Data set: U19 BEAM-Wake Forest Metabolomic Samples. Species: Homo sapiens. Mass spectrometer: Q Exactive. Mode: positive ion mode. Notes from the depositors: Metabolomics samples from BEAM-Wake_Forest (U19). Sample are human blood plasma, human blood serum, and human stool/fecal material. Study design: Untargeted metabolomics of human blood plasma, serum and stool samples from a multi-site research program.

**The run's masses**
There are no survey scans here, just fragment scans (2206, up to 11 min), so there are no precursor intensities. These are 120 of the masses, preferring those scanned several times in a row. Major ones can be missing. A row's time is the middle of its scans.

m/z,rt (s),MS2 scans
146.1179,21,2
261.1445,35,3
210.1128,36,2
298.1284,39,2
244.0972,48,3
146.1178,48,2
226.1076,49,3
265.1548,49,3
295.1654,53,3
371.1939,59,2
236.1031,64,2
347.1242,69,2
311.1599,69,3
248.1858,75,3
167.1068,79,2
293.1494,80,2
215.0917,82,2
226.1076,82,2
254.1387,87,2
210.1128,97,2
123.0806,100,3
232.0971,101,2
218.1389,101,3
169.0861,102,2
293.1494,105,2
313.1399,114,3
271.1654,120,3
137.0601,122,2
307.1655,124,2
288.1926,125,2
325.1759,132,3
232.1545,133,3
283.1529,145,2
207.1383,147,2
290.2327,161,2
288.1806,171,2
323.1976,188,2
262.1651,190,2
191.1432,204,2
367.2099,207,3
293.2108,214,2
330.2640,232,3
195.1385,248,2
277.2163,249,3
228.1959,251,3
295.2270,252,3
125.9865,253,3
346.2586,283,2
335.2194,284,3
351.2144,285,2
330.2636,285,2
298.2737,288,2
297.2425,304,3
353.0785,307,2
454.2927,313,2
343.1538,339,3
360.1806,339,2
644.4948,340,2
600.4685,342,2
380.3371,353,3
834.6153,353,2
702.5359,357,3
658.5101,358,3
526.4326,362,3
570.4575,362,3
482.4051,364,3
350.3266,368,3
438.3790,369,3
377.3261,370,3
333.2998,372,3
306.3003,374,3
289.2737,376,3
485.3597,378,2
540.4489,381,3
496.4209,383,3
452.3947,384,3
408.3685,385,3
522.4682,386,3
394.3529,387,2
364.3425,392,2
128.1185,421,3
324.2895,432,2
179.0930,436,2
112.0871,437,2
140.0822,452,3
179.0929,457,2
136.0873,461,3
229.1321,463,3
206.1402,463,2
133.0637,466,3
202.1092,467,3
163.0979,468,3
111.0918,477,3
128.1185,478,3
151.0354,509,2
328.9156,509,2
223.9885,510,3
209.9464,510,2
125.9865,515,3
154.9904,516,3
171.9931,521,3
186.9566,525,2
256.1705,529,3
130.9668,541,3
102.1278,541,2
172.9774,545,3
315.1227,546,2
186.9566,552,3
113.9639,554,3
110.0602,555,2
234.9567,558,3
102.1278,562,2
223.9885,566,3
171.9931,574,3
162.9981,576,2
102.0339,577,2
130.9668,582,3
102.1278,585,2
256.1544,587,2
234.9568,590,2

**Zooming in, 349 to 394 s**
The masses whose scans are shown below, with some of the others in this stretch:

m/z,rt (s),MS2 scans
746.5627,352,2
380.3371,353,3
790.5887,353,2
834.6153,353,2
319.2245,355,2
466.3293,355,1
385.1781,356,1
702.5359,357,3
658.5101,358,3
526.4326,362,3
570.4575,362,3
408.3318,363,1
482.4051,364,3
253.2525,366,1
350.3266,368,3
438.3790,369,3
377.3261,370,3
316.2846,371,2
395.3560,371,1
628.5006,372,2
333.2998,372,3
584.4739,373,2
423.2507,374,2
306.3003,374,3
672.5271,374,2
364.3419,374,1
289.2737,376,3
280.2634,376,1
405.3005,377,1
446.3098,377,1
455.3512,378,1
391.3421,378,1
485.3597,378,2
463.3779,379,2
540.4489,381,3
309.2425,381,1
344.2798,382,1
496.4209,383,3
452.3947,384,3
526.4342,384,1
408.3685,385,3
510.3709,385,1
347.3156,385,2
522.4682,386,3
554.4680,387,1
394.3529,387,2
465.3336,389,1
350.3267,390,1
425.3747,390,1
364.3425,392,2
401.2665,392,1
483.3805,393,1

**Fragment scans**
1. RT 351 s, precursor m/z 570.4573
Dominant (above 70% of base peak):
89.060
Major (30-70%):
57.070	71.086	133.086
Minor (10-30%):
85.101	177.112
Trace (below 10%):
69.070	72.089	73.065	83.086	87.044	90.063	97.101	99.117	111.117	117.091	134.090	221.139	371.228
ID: Tentatively CCCCCCCCCCCCCOCCOCCOCCOCCOCCOCCOCCOCCO or a related isomer (C29H60O9, [M+NH4]+). (p = 0.52). Class: Organooxygen compounds.
Peaks:
  57.070 C4H9+
  69.070 C5H9+
  71.086 C5H11+
  73.065 C4H9O+
  85.101 C6H13+
  87.044 C4H7O2+
  89.060 C4H9O2+
  117.091 C6H13O2+
  133.086 C6H13O3+
  177.112 C8H17O4+
Ranked candidates for C29H60O9 [M+NH4]+:
  CCCCCCCCCCCCCOCCOCCOCCOCCOCCOCCOCCOCCO: 0.41
  CC(C)CCCCCCCCCCOCCOCCOCCOCCOCCOCCOCCOCCO: 0.10
  other: 0.49

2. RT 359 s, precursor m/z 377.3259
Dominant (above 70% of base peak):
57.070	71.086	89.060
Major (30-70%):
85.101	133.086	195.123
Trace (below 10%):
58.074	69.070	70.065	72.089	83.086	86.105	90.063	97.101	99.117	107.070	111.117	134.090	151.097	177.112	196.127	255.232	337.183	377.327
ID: Tentatively 2-[2-[2-(2-tridecoxyethoxy)ethoxy]ethoxy]ethanol, CCCCCCCCCCCCCOCCOCCOCCOCCO or a related isomer (C21H44O5, [M+H]+). (p = 0.58). Class: Organooxygen compounds.
Peaks:
  57.070 C4H9+
  69.070 C5H9+
  71.086 C5H11+
  85.101 C6H13+
  107.070 C4H11O3+
  151.097 C6H15O4+
  195.123 C8H19O5+
  377.327 C21H45O5+ (precursor)

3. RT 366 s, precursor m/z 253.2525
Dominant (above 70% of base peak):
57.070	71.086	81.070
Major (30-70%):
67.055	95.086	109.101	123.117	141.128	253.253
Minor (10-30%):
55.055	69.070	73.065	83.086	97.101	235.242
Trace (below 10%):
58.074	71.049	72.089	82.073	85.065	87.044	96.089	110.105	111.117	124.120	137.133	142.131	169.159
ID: The ion is C17H33O+. (p = 1.00). Class: Fatty Acyls.
Peaks:
  55.055 C4H7+
  57.070 C4H9+
  67.055 C5H7+
  69.070 C5H9+
  71.086 C5H11+
  73.065 C4H9O+
  81.070 C6H9+
  83.086 C6H11+
  95.086 C7H11+
  97.101 C7H13+
  109.101 C8H13+
  111.117 C8H15+
  123.117 C9H15+
  137.133 C10H17+
  141.128 C9H17O+
  169.159 C11H21O+ (loss of C6H12)
  235.242 C17H31+ (loss of H2O)
  253.253 C17H33O+ (precursor)

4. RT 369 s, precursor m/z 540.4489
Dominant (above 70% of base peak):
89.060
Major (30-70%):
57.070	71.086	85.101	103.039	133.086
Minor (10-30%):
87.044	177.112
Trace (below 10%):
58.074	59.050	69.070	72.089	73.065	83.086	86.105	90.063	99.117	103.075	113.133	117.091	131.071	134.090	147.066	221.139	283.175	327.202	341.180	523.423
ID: Ion C28H62NO8+, likely [M+NH4]+ of C28H58O8; structure open. (p = 0.99). Class: Organooxygen compounds.
Peaks:
  57.070 C4H9+
  59.050 C3H7O+
  69.070 C5H9+
  71.086 C5H11+
  83.086 C6H11+
  85.101 C6H13+
  87.044 C4H7O2+
  103.039 C4H7O3+
  103.075 C5H11O2+
  117.091 C6H13O2+
  131.071 C6H11O3+
  327.202 C14H31O8+
Ranked candidates for C28H58O8 [M+NH4]+:
  CCCCCCCCCCCCCCOCCOCCOCCOCCOCCOCCOCCO: 0.48
  other: 0.52

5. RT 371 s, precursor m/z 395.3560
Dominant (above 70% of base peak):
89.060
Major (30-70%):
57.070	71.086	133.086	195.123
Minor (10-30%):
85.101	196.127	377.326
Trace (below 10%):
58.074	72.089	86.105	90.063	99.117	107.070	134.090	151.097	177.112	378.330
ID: Ion C21H48NO5+, likely [M+NH4]+ of C21H44O5; structure open. (p = 0.91) Class: Organooxygen compounds. The selected precursor is its M+1 isotope peak.

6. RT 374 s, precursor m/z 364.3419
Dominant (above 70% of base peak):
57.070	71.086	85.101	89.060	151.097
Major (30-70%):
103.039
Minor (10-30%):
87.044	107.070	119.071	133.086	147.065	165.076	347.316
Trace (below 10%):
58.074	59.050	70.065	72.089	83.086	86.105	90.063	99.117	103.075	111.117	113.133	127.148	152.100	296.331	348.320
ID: Ion C20H46NO4+, likely [M+NH4]+ of C20H42O4; structure open. (p = 0.99).
Peaks:
  57.070 C4H9+
  71.086 C5H11+
  85.101 C6H13+
  87.044 C4H7O2+
  99.117 C7H15+
  103.039 C4H7O3+
  103.075 C5H11O2+
  107.070 C4H11O3+
  119.071 C5H11O3+
  151.097 C6H15O4+
  347.316 C20H43O4+ (loss of NH3)
Ranked candidates for C20H42O4 [M+NH4]+:
  2-[2-(2-tetradecoxyethoxy)ethoxy]ethanol, CCCCCCCCCCCCCCOCCOCCOCCO: 0.44
  other: 0.56

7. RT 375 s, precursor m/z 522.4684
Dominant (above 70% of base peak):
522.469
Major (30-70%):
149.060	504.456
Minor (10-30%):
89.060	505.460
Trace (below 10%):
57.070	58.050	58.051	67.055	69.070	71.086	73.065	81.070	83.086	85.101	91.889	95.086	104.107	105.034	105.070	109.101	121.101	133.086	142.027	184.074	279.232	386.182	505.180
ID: Fragments with one fitting formula: 133.086 C6H13O3+, 121.101 C9H13+, 105.070 C8H9+, 104.107 C5H14NO+, 95.086 C7H11+, 89.060 C4H9O2+, 85.101 C6H13+, 83.086 C6H11+, 81.070 C6H9+, 73.065 C4H9O+, 71.086 C5H11+, 69.070 C5H9+, 67.055 C5H7+, 57.070 C4H9+. Formula: undetermined. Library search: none.

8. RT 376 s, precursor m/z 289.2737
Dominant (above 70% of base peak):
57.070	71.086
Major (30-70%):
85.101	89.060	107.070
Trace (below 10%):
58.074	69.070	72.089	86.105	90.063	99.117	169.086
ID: Ion C17H37O3+, likely [M+H]+ of C17H36O3; structure open. (p = 1.00). Class: Organooxygen compounds.
Peaks:
  57.070 C4H9+
  71.086 C5H11+
  85.101 C6H13+
  107.070 C4H11O3+
Ranked candidates for C17H36O3 [M+H]+:
  2-(2-tridecoxyethoxy)ethanol, CCCCCCCCCCCCCOCCOCCO: 0.27
  other: 0.73

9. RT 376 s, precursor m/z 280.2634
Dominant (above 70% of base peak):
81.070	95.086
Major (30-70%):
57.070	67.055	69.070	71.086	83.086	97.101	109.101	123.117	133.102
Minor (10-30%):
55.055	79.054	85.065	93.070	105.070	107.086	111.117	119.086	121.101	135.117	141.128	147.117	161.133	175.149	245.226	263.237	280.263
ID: The ion is C18H34NO+. (p = 1.00). Class: Fatty Acyls.
Peaks:
  55.055 C4H7+
  57.070 C4H9+
  67.055 C5H7+
  69.070 C5H9+
  71.086 C5H11+
  79.054 C6H7+
  81.070 C6H9+
  83.086 C6H11+
  85.065 C5H9O+
  93.070 C7H9+
  95.086 C7H11+
  97.101 C7H13+
  105.070 C8H9+
  107.086 C8H11+
  109.101 C8H13+
  111.117 C8H15+
  119.086 C9H11+
  121.101 C9H13+
  123.117 C9H15+
  133.102 C10H13+
  135.117 C10H15+
  141.128 C9H17O+
  147.117 C11H15+
  245.226 C18H29+ (loss of H2O + NH3)
  263.237 C18H31O+ (loss of NH3)
  280.263 C18H34NO+ (precursor)

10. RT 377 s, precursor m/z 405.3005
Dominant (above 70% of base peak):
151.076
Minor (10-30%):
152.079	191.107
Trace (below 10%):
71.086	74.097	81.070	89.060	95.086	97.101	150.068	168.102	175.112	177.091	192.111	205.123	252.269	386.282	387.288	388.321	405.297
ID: Tentatively 11'-Carboxy-gamma-chromanol, Cc1c(O)cc2c(c1C)OC(C)(CCCC(C)CCCC(C)CCC(=O)O)CC2 or a related isomer (C25H40O4, [M+H]+). (p = 0.69).
Peaks:
  151.076 C9H11O2+
  191.107 C12H15O2+
  205.123 C13H17O2+
  405.297 C25H41O4+ (precursor)

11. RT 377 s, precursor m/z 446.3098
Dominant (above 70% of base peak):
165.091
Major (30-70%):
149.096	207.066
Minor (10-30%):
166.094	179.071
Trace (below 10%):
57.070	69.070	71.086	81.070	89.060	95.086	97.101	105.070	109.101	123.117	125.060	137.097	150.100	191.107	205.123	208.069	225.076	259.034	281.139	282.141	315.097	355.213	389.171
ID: Tentative composition C23H44NO7+. A better scan would help confirm this. (p = 0.56).
Peaks:
  81.070 C6H9+
  89.060 C4H9O2+
  95.086 C7H11+
  109.101 C8H13+
  149.096 C10H13O+
  165.091 C10H13O2+
  179.071 C10H11O3+
  205.123 C13H17O2+
  207.066 C11H11O4+
  225.076 C11H13O5+

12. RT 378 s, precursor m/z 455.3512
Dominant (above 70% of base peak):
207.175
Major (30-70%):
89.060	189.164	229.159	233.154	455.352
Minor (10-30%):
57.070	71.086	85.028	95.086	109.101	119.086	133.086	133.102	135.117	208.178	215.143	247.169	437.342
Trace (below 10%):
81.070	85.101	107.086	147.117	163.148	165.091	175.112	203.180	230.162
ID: The ion is C30H47O3+. (p = 1.00). Class: Prenol lipids.
Peaks:
  57.070 C4H9+
  71.086 C5H11+
  81.070 C6H9+
  85.028 C4H5O2+
  85.101 C6H13+
  95.086 C7H11+
  107.086 C8H11+
  109.101 C8H13+
  119.086 C9H11+
  133.102 C10H13+
  135.117 C10H15+
  147.117 C11H15+
  163.148 C12H19+
  165.091 C10H13O2+
  175.112 C12H15O+
  189.164 C14H21+
  203.180 C15H23+
  207.175 C14H23O+
  215.143 C15H19O+
  229.159 C16H21O+
  233.154 C15H21O2+
  247.169 C16H23O2+
  437.342 C30H45O2+ (loss of H2O)
  455.352 C30H47O3+ (precursor)

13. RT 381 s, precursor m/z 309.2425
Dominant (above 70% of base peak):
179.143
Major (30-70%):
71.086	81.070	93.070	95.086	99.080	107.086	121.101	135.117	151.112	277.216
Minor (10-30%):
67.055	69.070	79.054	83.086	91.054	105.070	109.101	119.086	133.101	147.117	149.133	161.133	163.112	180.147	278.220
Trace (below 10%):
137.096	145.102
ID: The ion is C19H33O3+. (p = 1.00). Class: Fatty Acyls.
Peaks:
  67.055 C5H7+
  69.070 C5H9+
  71.086 C5H11+
  79.054 C6H7+
  81.070 C6H9+
  83.086 C6H11+
  91.054 C7H7+
  93.070 C7H9+
  95.086 C7H11+
  99.080 C6H11O+
  105.070 C8H9+
  107.086 C8H11+
  109.101 C8H13+
  119.086 C9H11+
  121.101 C9H13+
  133.101 C10H13+
  135.117 C10H15+
  137.096 C9H13O+
  145.102 C11H13+
  147.117 C11H15+
  149.133 C11H17+
  151.112 C10H15O+
  161.133 C12H17+
  163.112 C11H15O+
  179.143 C12H19O+
  277.216 C18H29O2+ (loss of CH4O)

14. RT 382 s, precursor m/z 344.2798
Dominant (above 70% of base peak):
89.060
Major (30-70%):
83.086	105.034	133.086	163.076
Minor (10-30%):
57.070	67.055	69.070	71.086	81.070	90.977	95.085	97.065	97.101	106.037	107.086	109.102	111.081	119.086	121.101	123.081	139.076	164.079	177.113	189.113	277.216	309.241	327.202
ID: Ion C19H38NO4+, likely [M+NH4]+ of C19H34O4; structure open. (p = 0.91).
Peaks:
  57.070 C4H9+
  67.055 C5H7+
  69.070 C5H9+
  71.086 C5H11+
  81.070 C6H9+
  83.086 C6H11+
  95.085 C7H11+
  97.065 C6H9O+
  97.101 C7H13+
  105.034 C7H5O+
  107.086 C8H11+
  109.102 C8H13+
  111.081 C7H11O+
  119.086 C9H11+
  121.101 C9H13+
  123.081 C8H11O+
  139.076 C8H11O2+
  163.076 C10H11O2+
  189.113 C9H17O4+
  277.216 C18H29O2+

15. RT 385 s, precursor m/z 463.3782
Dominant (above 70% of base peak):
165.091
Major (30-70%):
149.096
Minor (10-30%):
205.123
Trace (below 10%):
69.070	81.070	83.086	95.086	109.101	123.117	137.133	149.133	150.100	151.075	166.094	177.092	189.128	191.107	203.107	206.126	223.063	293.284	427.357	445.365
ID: The ion is C29H51O4+. (p = 0.99). Class: Prenol lipids.
Peaks:
  81.070 C6H9+
  109.101 C8H13+
  149.096 C10H13O+
  165.091 C10H13O2+
  191.107 C12H15O2+
  205.123 C13H17O2+

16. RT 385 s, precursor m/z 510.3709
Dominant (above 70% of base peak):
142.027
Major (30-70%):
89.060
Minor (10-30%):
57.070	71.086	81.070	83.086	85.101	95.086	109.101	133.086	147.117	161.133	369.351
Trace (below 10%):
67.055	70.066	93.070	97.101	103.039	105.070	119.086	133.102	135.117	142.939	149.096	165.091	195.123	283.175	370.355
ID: Level 3: C29H52NO4P | [M+H]+ | CC(C)CCCC(C)C1CCC2C3CC=C4CC(OP(=O)(O)OCCN)CCC4(C)C3CCC12C or isomer.
Peaks:
  67.055 C5H7+
  71.086 C5H11+
  81.070 C6H9+
  83.086 C6H11+
  93.070 C7H9+
  95.086 C7H11+
  97.101 C7H13+
  105.070 C8H9+
  109.101 C8H13+
  119.086 C9H11+
  133.102 C10H13+
  135.117 C10H15+
  142.027 C2H9NO4P+
  147.117 C11H15+
  161.133 C12H17+
  369.351 C27H45+

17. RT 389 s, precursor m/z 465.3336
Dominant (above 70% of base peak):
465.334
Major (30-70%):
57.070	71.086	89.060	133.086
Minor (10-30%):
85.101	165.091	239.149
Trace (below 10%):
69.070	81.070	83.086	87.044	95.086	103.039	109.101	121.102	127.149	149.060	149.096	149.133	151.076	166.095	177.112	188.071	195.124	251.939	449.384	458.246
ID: The ion is C29H46NaO3+. This ion alone may not settle the call. (p = 0.93).
Peaks:
  57.070 C4H9+
  69.070 C5H9+
  71.086 C5H11+
  81.070 C6H9+
  83.086 C6H11+
  85.101 C6H13+
  87.044 C4H7O2+
  95.086 C7H11+
  103.039 C4H7O3+
  109.101 C8H13+
  121.102 C9H13+
  127.149 C9H19+
  149.060 C9H9O2+
  149.096 C10H13O+
  149.133 C11H17+
  151.076 C9H11O2+
  165.091 C10H13O2+
  465.334 C29H46NaO3+ (precursor)

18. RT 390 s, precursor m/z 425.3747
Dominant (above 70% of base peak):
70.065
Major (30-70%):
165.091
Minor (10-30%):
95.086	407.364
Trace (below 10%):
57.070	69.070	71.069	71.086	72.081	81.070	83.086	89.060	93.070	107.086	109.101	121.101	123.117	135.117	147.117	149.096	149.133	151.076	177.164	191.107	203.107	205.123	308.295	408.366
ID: Tentative composition C25H49N2O3+. (p = 0.53).
Peaks:
  57.070 C4H9+
  69.070 C5H9+
  70.065 C4H8N+
  71.086 C5H11+
  72.081 C4H10N+
  81.070 C6H9+
  95.086 C7H11+
  109.101 C8H13+
  121.101 C9H13+
  135.117 C10H15+
  149.096 C10H13O+
  149.133 C11H17+
  165.091 C10H13O2+
  191.107 C12H15O2+
  308.295 C20H38NO+
  407.364 C25H47N2O2+ (loss of H2O)

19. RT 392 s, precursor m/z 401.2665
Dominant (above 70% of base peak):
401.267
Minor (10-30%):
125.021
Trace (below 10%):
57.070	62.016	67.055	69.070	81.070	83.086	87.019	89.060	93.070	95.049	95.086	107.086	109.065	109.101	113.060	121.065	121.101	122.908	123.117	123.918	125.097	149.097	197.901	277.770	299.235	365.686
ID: Tentative composition C23H38NaO4+. (p = 0.82).
Peaks:
  57.070 C4H9+
  67.055 C5H7+
  69.070 C5H9+
  81.070 C6H9+
  83.086 C6H11+
  93.070 C7H9+
  95.049 C6H7O+
  95.086 C7H11+
  107.086 C8H11+
  109.065 C7H9O+
  109.101 C8H13+
  113.060 C6H9O2+
  121.065 C8H9O+
  121.101 C9H13+
  123.117 C9H15+
  125.021 C4H6NaO3+
  125.097 C8H13O+
  149.097 C10H13O+
  299.235 C19H32NaO+
  401.267 C23H38NaO4+ (precursor)

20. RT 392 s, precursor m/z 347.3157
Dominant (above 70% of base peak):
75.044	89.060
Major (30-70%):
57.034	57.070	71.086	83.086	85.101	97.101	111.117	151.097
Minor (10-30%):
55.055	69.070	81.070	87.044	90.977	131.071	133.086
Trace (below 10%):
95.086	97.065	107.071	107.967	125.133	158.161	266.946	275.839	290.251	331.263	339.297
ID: Ion C20H43O4+, likely [M+H]+ of C20H42O4; structure open. (p = 0.99).
Peaks:
  55.055 C4H7+
  57.034 C3H5O+
  57.070 C4H9+
  69.070 C5H9+
  71.086 C5H11+
  75.044 C3H7O2+
  81.070 C6H9+
  83.086 C6H11+
  85.101 C6H13+
  87.044 C4H7O2+
  95.086 C7H11+
  97.065 C6H9O+
  97.101 C7H13+
  107.071 C4H11O3+
  111.117 C8H15+
  125.133 C9H17+
  131.071 C6H11O3+
  151.097 C6H15O4+
Ranked candidates for C20H42O4 [M+H]+:
  2-[2-(2-tetradecoxyethoxy)ethoxy]ethanol, CCCCCCCCCCCCCCOCCOCCOCCO: 0.16
  other: 0.84

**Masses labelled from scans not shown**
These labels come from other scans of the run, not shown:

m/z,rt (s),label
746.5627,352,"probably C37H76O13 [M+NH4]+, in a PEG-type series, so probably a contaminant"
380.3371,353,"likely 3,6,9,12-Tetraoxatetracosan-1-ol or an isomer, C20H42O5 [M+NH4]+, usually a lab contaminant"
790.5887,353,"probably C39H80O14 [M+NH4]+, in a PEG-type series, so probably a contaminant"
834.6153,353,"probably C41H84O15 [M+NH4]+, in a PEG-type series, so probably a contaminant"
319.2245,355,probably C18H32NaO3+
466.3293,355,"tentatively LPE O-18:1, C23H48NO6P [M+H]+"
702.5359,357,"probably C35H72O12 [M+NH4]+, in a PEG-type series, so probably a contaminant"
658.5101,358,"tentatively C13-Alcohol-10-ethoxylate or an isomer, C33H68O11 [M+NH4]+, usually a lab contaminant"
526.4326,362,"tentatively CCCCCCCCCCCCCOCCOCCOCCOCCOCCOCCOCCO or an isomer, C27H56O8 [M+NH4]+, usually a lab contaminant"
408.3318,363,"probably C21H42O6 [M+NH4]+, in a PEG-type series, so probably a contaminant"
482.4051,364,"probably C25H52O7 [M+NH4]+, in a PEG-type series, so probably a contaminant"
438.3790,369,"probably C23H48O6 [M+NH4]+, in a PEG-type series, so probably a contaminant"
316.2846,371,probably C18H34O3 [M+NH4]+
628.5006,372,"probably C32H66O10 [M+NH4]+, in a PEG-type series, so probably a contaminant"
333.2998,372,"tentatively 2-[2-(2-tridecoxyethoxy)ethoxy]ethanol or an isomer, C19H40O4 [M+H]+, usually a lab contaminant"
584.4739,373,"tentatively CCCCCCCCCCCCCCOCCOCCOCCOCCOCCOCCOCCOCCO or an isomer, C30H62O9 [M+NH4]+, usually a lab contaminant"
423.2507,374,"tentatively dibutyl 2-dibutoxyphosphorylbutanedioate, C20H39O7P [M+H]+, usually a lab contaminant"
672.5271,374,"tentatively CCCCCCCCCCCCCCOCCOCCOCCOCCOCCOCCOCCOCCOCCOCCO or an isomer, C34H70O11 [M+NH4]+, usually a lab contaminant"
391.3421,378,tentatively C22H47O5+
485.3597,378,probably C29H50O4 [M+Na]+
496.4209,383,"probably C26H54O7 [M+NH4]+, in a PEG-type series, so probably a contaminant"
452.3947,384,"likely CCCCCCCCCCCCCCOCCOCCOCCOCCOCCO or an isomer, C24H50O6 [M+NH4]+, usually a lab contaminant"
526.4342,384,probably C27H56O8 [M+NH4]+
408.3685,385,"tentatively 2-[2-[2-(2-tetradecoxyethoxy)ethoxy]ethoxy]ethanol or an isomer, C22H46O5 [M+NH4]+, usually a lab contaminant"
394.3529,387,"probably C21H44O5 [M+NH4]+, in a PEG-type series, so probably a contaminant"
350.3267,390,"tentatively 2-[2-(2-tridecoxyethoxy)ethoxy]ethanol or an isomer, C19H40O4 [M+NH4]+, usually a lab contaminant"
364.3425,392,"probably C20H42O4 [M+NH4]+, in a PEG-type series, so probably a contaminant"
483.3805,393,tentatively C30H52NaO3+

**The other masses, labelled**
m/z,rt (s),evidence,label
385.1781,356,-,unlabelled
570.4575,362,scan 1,"tentatively CCCCCCCCCCCCCOCCOCCOCCOCCOCCOCCOCCOCCO or an isomer, C29H60O9 [M+NH4]+, usually a lab contaminant"
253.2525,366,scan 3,C17H33O+
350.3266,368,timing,"probably [M+NH4]+ of the molecule that gives 333.2998 (tentatively 2-[2-(2-tridecoxyethoxy)ethoxy]ethanol or an isomer), usually a lab contaminant"
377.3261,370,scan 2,"tentatively 2-[2-[2-(2-tridecoxyethoxy)ethoxy]ethoxy]ethanol or an isomer, C21H44O5 [M+H]+, usually a lab contaminant"
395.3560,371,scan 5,perhaps an isotope peak of C21H48NO5+
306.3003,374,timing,probably [M+NH4]+ of the molecule that gives 289.2737 (C17H36O3)
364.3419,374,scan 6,"probably C20H42O4 [M+NH4]+, in a PEG-type series, so probably a contaminant"
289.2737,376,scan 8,probably C17H36O3 [M+H]+
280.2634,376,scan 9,C18H34NO+
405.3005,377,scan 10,"tentatively 11'-Carboxy-gamma-chromanol or an isomer, C25H40O4 [M+H]+"
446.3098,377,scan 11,tentatively C23H44NO7+
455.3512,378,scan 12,C30H47O3+
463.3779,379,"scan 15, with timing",probably [M+H]+ of the molecule that gives 485.3597 (C29H50O4)
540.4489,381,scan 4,"probably C28H58O8 [M+NH4]+, in a PEG-type series, so probably a contaminant"
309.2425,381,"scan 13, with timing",probably [M+H-H2O]+ of the molecule that gives 344.2798 (C19H34O4)
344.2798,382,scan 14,probably C19H34O4 [M+NH4]+
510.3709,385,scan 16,"tentatively CC(C)CCCC(C)C1CCC2C3CC=C4CC(OP(=O)(O)OCCN)CCC4(C)C3CCC12C or an isomer, C29H52NO4P [M+H]+"
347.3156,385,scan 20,probably C20H42O4 [M+H]+
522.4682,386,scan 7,unlabelled
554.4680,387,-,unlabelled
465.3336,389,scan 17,probably C29H46NaO3+
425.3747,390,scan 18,tentatively C25H49N2O3+
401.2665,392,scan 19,tentatively C23H38NaO4+

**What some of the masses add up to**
- At 372 s, 2 masses probably come from one molecule, tentatively 2-[2-(2-tridecoxyethoxy)ethoxy]ethanol or an isomer (C19H40O4), usually a lab contaminant: 333.2998 [M+H]+ and 350.3266 [M+NH4]+.
- At 376 s, 2 masses probably come from one molecule, C17H36O3: 289.2737 [M+H]+ and 306.3003 [M+NH4]+.
- At 378 s, 2 masses probably come from one molecule, C29H50O4: 485.3597 [M+Na]+ and 463.3779 [M+H]+.
- At 382 s, 2 masses probably come from one molecule, C19H34O4: 344.2798 [M+NH4]+ and 309.2425 [M+H-H2O]+.